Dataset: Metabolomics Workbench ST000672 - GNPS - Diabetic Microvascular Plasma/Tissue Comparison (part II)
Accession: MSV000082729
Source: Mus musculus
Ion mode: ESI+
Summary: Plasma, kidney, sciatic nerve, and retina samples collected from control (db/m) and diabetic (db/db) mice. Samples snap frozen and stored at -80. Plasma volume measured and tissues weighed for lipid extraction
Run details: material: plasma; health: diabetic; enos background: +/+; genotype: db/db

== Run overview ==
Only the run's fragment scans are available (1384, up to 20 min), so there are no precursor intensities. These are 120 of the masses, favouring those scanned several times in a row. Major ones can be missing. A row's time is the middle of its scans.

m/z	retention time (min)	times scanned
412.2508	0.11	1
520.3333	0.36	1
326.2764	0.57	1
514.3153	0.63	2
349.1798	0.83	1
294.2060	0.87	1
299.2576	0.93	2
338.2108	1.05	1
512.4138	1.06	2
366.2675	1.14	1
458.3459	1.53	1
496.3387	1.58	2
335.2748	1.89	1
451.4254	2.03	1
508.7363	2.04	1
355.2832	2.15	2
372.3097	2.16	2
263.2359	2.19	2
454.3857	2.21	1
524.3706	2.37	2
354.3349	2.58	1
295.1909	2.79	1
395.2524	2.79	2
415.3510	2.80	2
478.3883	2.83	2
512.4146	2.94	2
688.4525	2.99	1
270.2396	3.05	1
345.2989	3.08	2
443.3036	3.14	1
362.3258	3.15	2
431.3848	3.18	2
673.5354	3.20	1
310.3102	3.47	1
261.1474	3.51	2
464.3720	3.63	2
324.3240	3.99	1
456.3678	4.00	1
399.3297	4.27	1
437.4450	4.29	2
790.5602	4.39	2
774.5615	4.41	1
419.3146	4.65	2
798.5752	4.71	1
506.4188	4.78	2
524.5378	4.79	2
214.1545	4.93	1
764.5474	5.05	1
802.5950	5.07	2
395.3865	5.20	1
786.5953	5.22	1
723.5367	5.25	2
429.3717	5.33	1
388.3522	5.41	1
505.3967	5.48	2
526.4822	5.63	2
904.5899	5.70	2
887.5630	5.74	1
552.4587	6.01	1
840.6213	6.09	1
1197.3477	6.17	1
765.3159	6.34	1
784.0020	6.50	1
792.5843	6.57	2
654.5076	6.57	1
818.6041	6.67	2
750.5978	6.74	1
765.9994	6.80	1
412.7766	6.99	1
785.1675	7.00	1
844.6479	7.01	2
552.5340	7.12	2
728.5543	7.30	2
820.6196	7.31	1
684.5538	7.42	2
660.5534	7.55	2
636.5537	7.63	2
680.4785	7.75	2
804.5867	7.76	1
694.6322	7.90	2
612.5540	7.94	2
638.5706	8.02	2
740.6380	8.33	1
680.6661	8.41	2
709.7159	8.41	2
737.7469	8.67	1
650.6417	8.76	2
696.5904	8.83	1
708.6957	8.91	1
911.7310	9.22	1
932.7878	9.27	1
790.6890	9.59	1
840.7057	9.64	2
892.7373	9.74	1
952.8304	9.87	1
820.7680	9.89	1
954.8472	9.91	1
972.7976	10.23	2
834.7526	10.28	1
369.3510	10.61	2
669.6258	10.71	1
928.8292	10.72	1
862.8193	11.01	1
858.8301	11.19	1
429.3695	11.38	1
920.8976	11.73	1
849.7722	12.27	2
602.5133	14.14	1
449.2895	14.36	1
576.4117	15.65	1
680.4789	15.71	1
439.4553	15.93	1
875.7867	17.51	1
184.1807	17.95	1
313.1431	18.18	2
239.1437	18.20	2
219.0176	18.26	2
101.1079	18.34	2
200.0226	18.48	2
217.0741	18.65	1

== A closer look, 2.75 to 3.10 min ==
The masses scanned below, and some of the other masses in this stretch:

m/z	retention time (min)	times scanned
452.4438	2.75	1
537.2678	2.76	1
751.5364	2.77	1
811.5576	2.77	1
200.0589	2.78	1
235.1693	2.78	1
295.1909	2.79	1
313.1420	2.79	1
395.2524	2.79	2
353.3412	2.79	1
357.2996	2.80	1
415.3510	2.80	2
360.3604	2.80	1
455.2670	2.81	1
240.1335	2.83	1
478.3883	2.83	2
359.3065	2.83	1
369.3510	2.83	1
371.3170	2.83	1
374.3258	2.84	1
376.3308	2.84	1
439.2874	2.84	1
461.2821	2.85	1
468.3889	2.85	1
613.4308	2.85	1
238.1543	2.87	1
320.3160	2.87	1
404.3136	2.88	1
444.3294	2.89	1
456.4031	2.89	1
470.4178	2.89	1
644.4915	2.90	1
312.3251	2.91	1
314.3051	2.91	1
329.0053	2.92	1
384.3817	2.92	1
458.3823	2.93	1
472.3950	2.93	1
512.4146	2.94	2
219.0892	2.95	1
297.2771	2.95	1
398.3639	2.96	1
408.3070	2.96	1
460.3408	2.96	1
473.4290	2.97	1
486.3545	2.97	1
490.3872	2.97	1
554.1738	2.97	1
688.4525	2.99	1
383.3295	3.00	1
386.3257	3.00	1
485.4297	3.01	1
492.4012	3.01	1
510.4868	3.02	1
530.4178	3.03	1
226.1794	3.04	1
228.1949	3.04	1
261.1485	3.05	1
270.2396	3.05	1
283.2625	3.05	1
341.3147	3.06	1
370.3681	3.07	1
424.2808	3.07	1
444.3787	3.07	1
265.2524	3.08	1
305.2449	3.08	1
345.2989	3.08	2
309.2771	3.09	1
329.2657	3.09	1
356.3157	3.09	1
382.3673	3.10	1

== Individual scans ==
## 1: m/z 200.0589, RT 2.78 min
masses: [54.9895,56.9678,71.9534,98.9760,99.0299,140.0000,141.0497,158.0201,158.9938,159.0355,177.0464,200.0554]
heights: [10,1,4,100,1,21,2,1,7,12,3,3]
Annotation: Reads as calcium adduct ion (CaC7H14NO3+).

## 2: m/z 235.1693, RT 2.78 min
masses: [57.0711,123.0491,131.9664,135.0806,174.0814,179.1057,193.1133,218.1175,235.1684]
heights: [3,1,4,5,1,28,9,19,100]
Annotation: [M+H]+ of C15H22O2; best candidate, uncertain: 3,5-Ditert-butyl-4-hydroxybenzaldehyde, CC(C)(C)c1cc(C=O)cc(C(C)(C)C)c1O. This scan alone may not settle the call.
Peaks: 57.0711 C4H9+ | 135.0806 C9H11O+ | 179.1057 C11H15O2+ (C4H8 lost) | 235.1684 C15H23O2+ (precursor)
Ranked candidates for C15H22O2 [M+H]+: 3,5-Ditert-butyl-4-hydroxybenzaldehyde, CC(C)(C)c1cc(C=O)cc(C(C)(C)C)c1O, p=0.67 | 3,5-Di-tert-butylsalicylaldehyde, CC(C)(C)c1cc(C=O)c(O)c(C(C)(C)C)c1, p=0.03 | not listed, p=0.30

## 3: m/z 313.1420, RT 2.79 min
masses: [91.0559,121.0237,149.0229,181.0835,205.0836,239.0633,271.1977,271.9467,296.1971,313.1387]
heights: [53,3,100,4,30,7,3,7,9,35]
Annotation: [M+H]+ of C19H20O4; probably Benzyl butyl phthalate, CCCCOC(=O)c1ccccc1C(=O)OCc1ccccc1 or a near isomer. Likely class: Benzene and substituted derivatives. This scan alone may not settle the call.
Peaks: 149.0229 C8H5O3+

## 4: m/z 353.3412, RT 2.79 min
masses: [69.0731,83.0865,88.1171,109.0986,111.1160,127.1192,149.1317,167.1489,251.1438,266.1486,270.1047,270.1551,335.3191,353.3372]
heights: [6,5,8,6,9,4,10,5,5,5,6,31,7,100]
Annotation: Fragments with one fitting formula: 111.1160 C8H15+, 83.0865 C6H11+.

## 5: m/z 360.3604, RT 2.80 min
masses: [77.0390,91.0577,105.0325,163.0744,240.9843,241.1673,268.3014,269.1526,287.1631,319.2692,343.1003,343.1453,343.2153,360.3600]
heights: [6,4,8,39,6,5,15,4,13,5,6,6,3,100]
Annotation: Tentative composition C25H46N+. The call may need more than this one scan.

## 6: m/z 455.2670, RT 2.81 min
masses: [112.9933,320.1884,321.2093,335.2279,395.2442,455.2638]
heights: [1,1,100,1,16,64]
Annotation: Tentative composition C28H36N2NaO2+. This ion alone may not settle the call.
Peaks: 321.2093 C22H27NO+• | 395.2442 C26H32N2Na+ (C2H4O2 lost) | 455.2638 C28H36N2NaO2+ (precursor)

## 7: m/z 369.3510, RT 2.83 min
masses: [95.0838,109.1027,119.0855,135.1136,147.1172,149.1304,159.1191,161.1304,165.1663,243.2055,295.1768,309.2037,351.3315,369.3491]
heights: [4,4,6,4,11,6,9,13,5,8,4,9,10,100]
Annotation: The ion is C27H45+.

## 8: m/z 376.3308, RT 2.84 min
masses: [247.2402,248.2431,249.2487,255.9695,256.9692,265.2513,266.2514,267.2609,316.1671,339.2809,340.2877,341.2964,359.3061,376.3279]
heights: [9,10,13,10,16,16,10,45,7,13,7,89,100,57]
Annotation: Mass differences fit NH3 to 359.3061, H2O + NH3 to 341.2964.

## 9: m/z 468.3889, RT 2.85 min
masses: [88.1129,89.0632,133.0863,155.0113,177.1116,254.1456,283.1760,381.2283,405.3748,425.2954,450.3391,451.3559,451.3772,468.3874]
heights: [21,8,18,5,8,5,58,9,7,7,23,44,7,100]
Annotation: Tentative composition C24H54NO7+. This scan alone may not settle the call.
Peaks: 283.1760 C12H27O7+ | 468.3874 C24H54NO7+ (precursor)

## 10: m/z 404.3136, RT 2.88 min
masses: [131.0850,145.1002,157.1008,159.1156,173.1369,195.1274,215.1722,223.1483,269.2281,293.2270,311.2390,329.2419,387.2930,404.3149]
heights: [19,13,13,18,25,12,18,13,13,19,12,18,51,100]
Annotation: Tentative composition C25H42NO3+.

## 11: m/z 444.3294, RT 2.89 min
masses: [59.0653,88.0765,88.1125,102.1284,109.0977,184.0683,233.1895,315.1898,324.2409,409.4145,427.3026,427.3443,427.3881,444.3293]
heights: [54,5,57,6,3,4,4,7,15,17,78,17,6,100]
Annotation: Tentative composition C24H46NO6+. The call may need more than this one scan.
Peaks: 233.1895 C16H25O+ | 427.3026 C24H43O6+ (NH3 lost) | 444.3293 C24H46NO6+ (precursor)

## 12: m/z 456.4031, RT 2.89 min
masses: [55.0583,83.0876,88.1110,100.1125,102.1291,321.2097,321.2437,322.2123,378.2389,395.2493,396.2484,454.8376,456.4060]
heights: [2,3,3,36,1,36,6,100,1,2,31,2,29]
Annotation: Tentative composition C27H54NO4+. This scan alone may not settle the call. Much of the strong signal is not assigned to this ion.

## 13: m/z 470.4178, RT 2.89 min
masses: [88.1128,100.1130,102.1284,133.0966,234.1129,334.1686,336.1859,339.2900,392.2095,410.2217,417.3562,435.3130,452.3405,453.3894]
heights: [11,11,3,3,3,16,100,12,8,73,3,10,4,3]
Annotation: Fragments with one fitting formula: 100.1130 C6H14N+, 88.1128 C5H14N+.

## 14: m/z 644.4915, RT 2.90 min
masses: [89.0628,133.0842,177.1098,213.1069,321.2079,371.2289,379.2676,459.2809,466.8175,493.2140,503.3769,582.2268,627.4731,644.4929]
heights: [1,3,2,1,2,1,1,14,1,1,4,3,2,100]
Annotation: Tentative composition C32H70NO11+. This scan alone may not settle the call.
Peaks: 321.2079 C19H29O4+ | 371.2289 C16H35O9+ | 459.2809 C20H43O11+ | 644.4929 C32H70NO11+ (precursor)
Ranked candidates for C32H66O11 [M+NH4]+: CCCCCCCCCCCCOCCOCCOCCOCCOCCOCCOCCOCCOCCOCCO, p=0.18 | CC(C)CC(C)CC(CC(C)C)OCCOCCOCCOCCOCCOCCOCCOCCOCCOCCO, p=0.03 | not listed, p=0.79

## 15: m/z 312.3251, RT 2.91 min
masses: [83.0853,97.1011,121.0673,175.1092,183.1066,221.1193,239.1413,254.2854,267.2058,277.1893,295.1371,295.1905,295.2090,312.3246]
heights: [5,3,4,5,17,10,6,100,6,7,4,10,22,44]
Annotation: Tentative composition C20H42NO+.
Peaks: 83.0853 C6H11+ | 254.2854 C17H36N+ (C3H6O lost) | 312.3246 C20H42NO+ (precursor)
Ranked candidates for C20H41NO [M+H]+: 1-(heptadec-1-enylamino)propan-1-ol, CCCCCCCCCCCCCCCC=CNC(O)CC, p=0.05 | 10-(8-methylnonylamino)decan-2-one, CC(=O)CCCCCCCCNCCCCCCCC(C)C, p=0.04 | CCCCC1(CCCC)OC(CC)N(CCC)C1CC(C)C, p=0.04 | 2-ethyl-6-methyl-4-tridecylmorpholine, CCCCCCCCCCCCCN1CC(C)OC(CC)C1, p=0.03 | not listed, p=0.84

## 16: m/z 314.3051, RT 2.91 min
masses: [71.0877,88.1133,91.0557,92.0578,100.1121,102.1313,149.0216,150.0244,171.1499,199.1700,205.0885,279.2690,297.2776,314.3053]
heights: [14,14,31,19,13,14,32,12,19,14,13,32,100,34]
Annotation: The ion is C19H40NO2+.

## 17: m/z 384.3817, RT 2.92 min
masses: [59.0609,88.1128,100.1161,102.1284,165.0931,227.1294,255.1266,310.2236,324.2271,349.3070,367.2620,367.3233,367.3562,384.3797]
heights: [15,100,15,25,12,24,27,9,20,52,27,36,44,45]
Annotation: The ion is C24H50NO2+.

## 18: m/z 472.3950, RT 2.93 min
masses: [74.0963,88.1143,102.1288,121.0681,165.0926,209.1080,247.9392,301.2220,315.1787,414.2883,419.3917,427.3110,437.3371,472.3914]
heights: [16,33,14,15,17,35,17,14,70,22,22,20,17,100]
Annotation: Fragments with one fitting formula: 102.1288 C6H16N+, 74.0963 C4H12N+.

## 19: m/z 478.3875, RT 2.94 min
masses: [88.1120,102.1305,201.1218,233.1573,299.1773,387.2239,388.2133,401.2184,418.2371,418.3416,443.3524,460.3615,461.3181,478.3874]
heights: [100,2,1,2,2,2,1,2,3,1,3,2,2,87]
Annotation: Tentative composition C29H52NO4+.
Peaks: 88.1120 C5H14N+ | 478.3874 C29H52NO4+ (precursor)

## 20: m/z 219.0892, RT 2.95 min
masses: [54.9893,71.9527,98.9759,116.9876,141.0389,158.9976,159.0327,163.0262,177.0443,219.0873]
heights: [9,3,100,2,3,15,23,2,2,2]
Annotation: Reads as metal adduct ion.

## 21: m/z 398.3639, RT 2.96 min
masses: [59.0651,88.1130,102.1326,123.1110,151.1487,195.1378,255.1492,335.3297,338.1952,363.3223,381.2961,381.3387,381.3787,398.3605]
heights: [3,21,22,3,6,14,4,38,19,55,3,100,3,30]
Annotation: Tentative composition C24H48NO3+.
Peaks: 151.1487 C11H19+ | 195.1378 C12H19O2+ | 335.3297 C23H43O+ (CH5NO2 lost) | 381.3387 C24H45O3+ (NH3 lost) | 398.3605 C24H48NO3+ (precursor)

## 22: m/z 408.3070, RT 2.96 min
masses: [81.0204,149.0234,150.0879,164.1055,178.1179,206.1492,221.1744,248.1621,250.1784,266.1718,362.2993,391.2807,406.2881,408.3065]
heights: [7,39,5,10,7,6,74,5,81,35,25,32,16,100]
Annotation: Ranked ion formulas (unconfirmed): C22H43NNaO4+ 0.12. Mass differences fit NH3 to 391.2807.

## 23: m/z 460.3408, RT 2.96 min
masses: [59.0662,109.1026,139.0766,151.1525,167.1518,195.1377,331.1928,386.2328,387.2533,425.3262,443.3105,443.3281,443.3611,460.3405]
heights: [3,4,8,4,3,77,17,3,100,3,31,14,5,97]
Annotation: The ion is C28H46NO4+.
Peaks: 139.0766 C8H11O2+ | 195.1377 C12H19O2+ | 331.1928 C20H27O4+ | 387.2533 C24H35O4+ (C4H11N lost) | 460.3405 C28H46NO4+ (precursor)

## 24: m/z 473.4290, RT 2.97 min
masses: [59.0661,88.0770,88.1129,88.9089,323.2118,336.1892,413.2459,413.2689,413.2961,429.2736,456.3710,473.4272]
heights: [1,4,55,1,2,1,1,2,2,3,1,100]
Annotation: Ranked ion formulas (unconfirmed): C27H57N2O4+ 0.16. Fragments with one fitting formula: 88.1129 C5H14N+.

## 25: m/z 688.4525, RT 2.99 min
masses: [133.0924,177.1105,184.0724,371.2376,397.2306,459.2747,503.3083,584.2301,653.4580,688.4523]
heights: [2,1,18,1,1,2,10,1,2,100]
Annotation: Probably PS 30:1, C36H68NO10P, as [M+H-H2O]+. This scan alone may not settle the call.
Peaks: 184.0724 C5H15NO4P+ | 371.2376 C27H31O+ | 688.4523 C36H67NO9P+ (precursor)

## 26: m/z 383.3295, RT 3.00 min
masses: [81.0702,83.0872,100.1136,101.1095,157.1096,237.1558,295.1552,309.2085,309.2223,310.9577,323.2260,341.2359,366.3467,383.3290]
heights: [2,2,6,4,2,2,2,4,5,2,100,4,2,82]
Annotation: The ion is C27H43O+. Possibly formed in the source. Much of the strong signal is not assigned to this ion.

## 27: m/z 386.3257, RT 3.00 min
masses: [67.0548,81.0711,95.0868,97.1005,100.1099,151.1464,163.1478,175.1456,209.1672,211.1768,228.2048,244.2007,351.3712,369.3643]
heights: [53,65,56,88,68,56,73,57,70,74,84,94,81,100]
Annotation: Tentative composition C22H44NO4+. Much of the strong signal is not assigned to this ion.

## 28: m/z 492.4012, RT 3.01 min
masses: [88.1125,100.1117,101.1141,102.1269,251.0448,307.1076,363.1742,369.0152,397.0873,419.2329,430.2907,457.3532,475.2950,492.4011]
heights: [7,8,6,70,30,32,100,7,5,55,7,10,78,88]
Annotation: Fragments with one fitting formula: 102.1269 C6H16N+, 100.1117 C6H14N+, 88.1125 C5H14N+.

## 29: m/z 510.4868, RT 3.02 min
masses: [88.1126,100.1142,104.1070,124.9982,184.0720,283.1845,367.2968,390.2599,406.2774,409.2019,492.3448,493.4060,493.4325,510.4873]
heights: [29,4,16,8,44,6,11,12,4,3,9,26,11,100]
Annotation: Fragments with one fitting formula: 104.1070 C5H14NO+, 88.1126 C5H14N+.

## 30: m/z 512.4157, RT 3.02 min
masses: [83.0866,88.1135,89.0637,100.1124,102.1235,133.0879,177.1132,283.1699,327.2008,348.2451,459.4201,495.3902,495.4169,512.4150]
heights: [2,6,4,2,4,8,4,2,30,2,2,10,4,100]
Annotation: Tentative composition C26H58NO8+. This scan alone may not settle the call.
Peaks: 83.0866 C6H11+ | 177.1132 C8H17O4+ | 327.2008 C14H31O8+ | 495.3902 C26H55O8+ (NH3 lost) | 512.4150 C26H58NO8+ (precursor)

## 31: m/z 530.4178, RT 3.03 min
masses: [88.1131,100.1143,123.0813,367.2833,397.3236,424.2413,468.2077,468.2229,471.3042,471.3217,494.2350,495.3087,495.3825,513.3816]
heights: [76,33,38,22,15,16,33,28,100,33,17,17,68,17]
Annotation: Mass differences fit H2O + NH3 to 495.3825. Fragments with one fitting formula: 123.0813 C8H11O+, 88.1131 C5H14N+.

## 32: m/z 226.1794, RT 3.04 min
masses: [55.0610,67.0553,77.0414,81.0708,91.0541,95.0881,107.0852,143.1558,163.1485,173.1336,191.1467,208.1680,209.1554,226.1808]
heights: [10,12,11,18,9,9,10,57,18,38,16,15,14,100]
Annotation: The ion is C13H24NO2+. This scan alone may not settle the call.

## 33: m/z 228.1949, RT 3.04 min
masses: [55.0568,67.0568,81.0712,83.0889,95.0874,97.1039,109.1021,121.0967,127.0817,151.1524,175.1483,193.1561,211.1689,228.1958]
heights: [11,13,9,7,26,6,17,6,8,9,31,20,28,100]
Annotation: The ion is C13H26NO2+. This scan alone may not settle the call.

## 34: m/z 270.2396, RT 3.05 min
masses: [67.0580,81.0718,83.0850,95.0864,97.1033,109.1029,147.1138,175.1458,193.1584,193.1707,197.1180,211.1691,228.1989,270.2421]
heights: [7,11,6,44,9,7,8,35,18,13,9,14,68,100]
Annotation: Unassigned.

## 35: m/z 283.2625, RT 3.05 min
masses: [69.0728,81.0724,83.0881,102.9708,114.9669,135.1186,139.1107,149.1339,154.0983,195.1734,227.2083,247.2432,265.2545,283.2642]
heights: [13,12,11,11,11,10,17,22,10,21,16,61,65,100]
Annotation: The ion is C18H35O2+.
Peaks: 139.1107 C9H15O+ | 195.1734 C13H23O+ (C5H12O lost) | 247.2432 C18H31+ (2 H2O lost) | 265.2545 C18H33O+ (H2O lost) | 283.2642 C18H35O2+ (precursor)

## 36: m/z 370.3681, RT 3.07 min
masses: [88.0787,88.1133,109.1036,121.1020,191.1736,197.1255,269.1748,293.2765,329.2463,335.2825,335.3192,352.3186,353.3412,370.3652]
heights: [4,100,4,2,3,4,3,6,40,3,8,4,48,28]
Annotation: The ion is C23H48NO2+. This scan alone may not settle the call.

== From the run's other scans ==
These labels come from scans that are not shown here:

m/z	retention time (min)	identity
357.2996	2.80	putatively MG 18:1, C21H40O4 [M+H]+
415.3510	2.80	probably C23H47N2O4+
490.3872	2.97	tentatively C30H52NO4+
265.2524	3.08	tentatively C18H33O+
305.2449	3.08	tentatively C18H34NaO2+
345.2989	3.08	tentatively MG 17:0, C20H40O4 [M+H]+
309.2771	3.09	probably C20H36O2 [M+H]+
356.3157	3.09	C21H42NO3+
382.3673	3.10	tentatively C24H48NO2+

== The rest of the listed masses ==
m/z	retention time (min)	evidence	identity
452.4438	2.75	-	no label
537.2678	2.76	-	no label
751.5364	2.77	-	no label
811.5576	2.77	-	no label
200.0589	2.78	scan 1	probably a calcium adduct ion
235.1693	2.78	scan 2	tentatively 3,5-Ditert-butyl-4-hydroxybenzaldehyde, C15H22O2 [M+H]+, usually a lab contaminant
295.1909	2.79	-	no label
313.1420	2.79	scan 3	likely Benzyl butyl phthalate or an isomer, C19H20O4 [M+H]+, usually a lab contaminant
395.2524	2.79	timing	probably [M+K]+ of the molecule that gives 357.2996 (putatively MG 18:1)
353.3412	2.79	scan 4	no label
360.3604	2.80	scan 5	tentatively C25H46N+
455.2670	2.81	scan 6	tentatively C28H36N2NaO2+
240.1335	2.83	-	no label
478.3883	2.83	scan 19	tentatively C29H52NO4+
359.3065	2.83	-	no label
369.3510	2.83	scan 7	probably C27H45+
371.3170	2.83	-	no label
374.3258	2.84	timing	probably [M+NH4]+ of the molecule that gives 357.2996 (putatively MG 18:1)
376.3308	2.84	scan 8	no label
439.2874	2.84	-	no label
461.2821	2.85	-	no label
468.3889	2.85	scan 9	tentatively C24H54NO7+
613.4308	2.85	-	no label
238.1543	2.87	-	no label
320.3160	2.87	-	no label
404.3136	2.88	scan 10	tentatively C25H42NO3+
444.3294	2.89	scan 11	tentatively C24H46NO6+
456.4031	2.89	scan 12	tentatively C27H54NO4+ (the spectrum may be mixed)
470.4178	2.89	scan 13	no label
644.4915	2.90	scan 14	tentatively C32H70NO11+
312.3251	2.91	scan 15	tentatively C20H42NO+
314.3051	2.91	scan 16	probably C19H40NO2+
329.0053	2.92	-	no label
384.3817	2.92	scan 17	probably C24H50NO2+
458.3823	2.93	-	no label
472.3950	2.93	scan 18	no label
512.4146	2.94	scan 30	tentatively C26H58NO8+
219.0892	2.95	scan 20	probably a metal adduct ion
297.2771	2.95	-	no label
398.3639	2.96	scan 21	tentatively C24H48NO3+
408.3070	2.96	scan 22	no label
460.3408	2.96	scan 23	C28H46NO4+
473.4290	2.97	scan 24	no label
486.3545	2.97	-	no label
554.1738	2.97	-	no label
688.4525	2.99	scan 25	likely PS 30:1, C36H68NO10P [M+H-H2O]+
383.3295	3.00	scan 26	probably C27H43O+ (the spectrum may be mixed)
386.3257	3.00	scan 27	tentatively C22H44NO4+ (the spectrum may be mixed)
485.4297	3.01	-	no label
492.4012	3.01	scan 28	no label
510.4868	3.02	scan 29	no label
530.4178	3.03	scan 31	no label
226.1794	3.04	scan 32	probably C13H24NO2+
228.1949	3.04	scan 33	probably C13H26NO2+
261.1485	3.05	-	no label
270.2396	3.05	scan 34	no label
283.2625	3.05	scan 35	C18H35O2+
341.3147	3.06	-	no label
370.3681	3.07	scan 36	probably C23H48NO2+
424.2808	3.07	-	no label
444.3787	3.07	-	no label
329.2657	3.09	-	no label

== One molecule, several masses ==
- At 2.80 min, 3 masses probably come from one molecule, putatively MG 18:1 (C21H40O4): 357.2996 [M+H]+, 374.3258 [M+NH4]+ and 395.2524 [M+K]+.